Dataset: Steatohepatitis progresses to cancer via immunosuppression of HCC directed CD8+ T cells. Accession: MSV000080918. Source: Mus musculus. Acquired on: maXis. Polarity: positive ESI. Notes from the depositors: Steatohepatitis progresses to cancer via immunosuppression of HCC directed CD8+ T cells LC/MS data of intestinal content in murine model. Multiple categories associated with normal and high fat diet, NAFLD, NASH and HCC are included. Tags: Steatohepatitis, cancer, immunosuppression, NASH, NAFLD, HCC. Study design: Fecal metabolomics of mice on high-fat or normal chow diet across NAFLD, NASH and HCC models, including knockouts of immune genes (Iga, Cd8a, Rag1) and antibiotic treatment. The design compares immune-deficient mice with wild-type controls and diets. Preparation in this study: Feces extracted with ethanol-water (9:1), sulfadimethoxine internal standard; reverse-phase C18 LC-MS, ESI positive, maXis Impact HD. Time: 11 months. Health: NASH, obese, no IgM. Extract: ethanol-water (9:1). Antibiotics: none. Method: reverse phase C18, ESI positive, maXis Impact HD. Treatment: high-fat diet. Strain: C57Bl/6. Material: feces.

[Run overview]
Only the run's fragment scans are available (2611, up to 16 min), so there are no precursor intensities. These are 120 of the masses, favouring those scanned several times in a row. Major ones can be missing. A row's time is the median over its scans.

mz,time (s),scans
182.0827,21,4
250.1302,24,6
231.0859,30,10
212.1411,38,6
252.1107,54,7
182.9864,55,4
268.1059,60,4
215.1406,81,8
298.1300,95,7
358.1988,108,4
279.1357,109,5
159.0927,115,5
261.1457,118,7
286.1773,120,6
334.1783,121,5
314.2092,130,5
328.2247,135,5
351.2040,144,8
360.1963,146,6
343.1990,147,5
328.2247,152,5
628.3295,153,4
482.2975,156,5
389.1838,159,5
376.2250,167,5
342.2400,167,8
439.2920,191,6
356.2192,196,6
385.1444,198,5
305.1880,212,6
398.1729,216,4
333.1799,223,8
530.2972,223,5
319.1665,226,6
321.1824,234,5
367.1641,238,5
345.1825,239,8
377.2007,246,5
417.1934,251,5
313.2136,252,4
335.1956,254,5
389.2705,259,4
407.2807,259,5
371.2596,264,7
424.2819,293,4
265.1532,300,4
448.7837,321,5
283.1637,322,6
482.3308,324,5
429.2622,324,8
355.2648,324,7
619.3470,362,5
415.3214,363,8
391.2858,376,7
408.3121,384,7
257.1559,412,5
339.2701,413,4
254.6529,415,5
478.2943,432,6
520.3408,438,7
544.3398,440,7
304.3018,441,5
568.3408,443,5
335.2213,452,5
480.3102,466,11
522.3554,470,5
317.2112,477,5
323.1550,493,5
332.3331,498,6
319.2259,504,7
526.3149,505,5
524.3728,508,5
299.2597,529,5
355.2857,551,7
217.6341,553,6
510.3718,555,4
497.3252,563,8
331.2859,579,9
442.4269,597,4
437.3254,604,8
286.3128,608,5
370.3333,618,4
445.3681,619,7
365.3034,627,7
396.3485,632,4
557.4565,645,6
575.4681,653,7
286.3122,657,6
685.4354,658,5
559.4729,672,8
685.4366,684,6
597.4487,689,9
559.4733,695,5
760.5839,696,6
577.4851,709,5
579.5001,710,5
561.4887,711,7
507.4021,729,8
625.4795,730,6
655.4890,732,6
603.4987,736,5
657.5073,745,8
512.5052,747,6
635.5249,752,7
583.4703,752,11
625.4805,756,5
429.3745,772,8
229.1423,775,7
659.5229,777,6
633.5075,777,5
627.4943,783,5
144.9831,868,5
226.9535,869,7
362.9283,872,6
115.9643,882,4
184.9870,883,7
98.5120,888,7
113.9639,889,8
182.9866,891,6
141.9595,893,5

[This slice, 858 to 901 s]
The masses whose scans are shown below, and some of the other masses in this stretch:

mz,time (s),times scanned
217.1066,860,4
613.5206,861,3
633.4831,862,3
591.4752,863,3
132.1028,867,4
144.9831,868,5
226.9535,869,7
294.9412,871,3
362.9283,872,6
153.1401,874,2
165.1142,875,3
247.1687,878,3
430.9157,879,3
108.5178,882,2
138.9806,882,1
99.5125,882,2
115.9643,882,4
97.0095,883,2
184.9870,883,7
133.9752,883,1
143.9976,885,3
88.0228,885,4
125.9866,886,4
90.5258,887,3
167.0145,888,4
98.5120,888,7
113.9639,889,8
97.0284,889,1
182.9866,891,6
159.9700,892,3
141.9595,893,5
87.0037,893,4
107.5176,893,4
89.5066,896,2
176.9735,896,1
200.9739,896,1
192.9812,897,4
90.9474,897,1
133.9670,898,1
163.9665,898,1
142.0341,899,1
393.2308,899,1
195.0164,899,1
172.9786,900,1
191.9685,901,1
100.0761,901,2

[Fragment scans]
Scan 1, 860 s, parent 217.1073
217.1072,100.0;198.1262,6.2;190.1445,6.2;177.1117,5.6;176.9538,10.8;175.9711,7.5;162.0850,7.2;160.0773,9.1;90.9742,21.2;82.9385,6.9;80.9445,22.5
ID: Likely inorganic or metal-containing ion. A better scan would help confirm this. Confidence 0.78.

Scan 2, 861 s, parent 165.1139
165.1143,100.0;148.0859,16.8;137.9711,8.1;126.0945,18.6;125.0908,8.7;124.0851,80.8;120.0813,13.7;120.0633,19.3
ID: Ion formula C8H13N4+; adduct and structure open. A better scan would help confirm this.

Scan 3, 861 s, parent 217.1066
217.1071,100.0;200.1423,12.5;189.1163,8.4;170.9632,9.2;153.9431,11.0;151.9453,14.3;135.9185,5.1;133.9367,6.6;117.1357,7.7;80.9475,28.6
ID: Likely inorganic or metal-containing ion. A better scan would help confirm this. Confidence 0.78.

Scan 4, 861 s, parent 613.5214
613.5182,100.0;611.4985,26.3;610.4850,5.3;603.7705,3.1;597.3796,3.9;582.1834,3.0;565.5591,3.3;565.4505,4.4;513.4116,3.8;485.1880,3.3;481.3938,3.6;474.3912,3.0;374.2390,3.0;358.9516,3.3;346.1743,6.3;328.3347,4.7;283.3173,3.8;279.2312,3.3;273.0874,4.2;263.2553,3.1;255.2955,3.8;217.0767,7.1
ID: Ion formula probably C40H69O4+. A better scan would help confirm this.

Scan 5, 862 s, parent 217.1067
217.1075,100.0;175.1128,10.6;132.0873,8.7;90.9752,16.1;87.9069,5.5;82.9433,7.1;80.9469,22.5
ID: Likely inorganic or metal-containing ion. Confidence 0.80.

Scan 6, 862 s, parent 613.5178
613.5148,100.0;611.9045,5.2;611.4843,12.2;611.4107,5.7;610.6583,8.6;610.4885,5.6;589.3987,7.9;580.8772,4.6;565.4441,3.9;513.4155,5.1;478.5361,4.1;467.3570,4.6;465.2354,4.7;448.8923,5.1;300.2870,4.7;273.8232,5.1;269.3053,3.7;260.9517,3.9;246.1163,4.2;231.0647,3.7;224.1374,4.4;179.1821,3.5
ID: Ion formula probably C40H69O4+. A better scan would help confirm this.

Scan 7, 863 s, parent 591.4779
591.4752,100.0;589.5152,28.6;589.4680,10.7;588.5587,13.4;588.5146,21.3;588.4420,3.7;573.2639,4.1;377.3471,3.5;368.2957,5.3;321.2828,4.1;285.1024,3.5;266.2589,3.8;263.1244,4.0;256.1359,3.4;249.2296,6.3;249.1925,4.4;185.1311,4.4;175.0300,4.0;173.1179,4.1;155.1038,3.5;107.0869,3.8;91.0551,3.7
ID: By mass alone: 107.0869 C8H11+, 91.0551 C7H7+. No confident formula. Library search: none.

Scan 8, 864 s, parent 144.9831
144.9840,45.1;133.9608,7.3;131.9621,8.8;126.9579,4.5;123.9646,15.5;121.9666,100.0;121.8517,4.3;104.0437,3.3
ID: Ion formula probably C5H2N2NaS+. A better scan would help confirm this. Much of the strong signal is not assigned to this ion.

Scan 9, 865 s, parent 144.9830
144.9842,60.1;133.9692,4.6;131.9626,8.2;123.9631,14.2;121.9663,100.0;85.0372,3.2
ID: Ion formula probably C5H2N2NaS+. A better scan would help confirm this. Much of the strong signal is not assigned to this ion.

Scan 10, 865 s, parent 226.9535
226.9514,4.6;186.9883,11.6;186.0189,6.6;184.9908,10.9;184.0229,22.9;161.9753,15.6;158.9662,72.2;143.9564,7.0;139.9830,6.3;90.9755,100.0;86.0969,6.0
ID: Likely salt cluster ion. A better scan would help confirm this. Confidence 0.95.

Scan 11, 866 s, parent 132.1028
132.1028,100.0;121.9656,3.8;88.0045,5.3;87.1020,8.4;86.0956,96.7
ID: Tentatively Leucine, CC(C)CC(N)C(=O)O or a related isomer (C6H13NO2, [M+H]+). Confidence 0.64. Class: Carboxylic acids and derivatives.

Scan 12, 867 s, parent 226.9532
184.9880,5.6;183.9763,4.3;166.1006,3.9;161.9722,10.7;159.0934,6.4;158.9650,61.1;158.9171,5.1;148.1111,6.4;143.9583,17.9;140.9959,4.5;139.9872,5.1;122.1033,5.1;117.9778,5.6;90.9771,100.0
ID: Likely salt cluster ion. Confidence 0.80.

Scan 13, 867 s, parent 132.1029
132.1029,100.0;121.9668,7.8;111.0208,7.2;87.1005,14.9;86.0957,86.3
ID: Tentatively Leucine, CC(C)CC(N)C(=O)O or a related isomer (C6H13NO2, [M+H]+). Confidence 0.64. Class: Carboxylic acids and derivatives.

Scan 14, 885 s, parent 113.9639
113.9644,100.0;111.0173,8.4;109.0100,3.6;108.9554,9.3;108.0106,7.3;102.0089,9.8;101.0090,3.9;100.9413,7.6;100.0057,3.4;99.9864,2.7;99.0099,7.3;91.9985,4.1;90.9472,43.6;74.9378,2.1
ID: Likely inorganic or metal-containing ion. Confidence 0.80.

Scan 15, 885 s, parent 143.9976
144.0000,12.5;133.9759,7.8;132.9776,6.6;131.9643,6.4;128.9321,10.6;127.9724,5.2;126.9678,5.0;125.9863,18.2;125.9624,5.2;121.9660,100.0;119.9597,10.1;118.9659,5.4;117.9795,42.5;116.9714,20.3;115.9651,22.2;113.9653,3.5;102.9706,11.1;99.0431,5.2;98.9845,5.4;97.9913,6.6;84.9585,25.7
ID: Likely inorganic or metal-containing ion. Confidence 0.80.

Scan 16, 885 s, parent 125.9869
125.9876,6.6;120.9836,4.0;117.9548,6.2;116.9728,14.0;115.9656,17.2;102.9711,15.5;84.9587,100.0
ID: Likely inorganic or metal-containing ion. Confidence 0.80.

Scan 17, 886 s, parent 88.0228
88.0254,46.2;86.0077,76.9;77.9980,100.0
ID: Ion formula C3H6NS+; adduct and structure open. A better scan would help confirm this.

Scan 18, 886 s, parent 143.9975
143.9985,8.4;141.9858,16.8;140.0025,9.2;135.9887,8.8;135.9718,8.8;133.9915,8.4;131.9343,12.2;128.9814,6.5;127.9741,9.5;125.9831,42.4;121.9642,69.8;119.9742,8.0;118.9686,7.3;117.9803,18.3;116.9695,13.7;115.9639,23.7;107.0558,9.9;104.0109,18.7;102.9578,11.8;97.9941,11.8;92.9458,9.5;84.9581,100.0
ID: Likely inorganic or metal-containing ion. Confidence 0.80.

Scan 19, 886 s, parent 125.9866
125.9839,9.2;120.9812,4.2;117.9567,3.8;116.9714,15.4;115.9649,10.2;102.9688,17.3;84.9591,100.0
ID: Likely inorganic or metal-containing ion. Confidence 0.80.

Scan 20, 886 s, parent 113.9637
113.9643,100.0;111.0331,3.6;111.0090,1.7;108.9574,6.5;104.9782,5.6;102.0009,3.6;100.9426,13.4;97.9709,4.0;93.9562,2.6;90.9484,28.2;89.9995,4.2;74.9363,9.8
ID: Likely inorganic or metal-containing ion. Confidence 0.80.

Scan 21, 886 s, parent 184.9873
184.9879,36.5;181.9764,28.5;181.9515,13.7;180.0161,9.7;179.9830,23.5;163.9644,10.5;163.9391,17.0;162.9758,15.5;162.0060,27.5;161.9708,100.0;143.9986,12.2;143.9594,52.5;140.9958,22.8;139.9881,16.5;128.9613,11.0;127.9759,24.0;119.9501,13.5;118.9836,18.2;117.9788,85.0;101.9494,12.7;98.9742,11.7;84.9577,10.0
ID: Likely inorganic or metal-containing ion. Confidence 0.80.

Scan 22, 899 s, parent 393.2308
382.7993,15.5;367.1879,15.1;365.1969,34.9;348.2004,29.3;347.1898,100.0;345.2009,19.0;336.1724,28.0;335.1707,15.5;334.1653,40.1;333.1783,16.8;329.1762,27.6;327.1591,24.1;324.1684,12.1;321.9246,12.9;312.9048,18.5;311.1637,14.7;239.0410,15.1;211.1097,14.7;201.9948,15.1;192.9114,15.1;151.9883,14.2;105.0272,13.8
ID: Losses from the precursor: C2H4 to 365.1969, C2H6O to 347.1898. Ranked ion formulas (unconfirmed): C23H29N4O2+ 0.10. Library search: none.

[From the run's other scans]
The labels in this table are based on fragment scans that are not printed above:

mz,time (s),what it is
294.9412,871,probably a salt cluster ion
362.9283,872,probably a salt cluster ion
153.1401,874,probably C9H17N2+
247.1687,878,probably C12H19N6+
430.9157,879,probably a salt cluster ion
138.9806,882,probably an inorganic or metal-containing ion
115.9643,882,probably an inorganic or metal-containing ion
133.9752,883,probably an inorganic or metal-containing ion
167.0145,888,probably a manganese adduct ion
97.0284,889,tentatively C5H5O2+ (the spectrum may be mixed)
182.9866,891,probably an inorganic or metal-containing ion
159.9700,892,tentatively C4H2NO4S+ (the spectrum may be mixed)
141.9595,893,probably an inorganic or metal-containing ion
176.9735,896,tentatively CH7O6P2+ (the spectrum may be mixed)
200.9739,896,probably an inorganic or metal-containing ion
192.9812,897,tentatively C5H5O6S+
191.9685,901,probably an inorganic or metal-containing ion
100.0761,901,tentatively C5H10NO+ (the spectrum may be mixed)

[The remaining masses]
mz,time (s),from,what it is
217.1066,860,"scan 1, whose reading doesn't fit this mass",not assigned
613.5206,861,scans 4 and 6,tentatively C40H69O4+
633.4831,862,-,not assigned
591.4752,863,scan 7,not assigned
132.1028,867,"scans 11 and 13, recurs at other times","tentatively Leucine or an isomer, C6H13NO2 [M+H]+ (perhaps background, or a peak's tail)"
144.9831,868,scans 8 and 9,tentatively C5H2N2NaS+ (the spectrum may be mixed)
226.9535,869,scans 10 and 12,probably a salt cluster ion
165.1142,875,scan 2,probably C8H13N4+
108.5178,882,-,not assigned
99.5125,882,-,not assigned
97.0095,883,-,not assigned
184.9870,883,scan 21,probably an inorganic or metal-containing ion
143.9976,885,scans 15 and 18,probably an inorganic or metal-containing ion
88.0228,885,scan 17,probably C3H6NS+
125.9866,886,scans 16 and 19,probably an inorganic or metal-containing ion
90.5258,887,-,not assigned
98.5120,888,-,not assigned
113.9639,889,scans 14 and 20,probably an inorganic or metal-containing ion
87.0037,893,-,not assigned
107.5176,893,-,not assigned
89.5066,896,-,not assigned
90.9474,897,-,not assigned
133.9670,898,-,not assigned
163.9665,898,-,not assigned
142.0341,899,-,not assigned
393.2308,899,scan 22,not assigned
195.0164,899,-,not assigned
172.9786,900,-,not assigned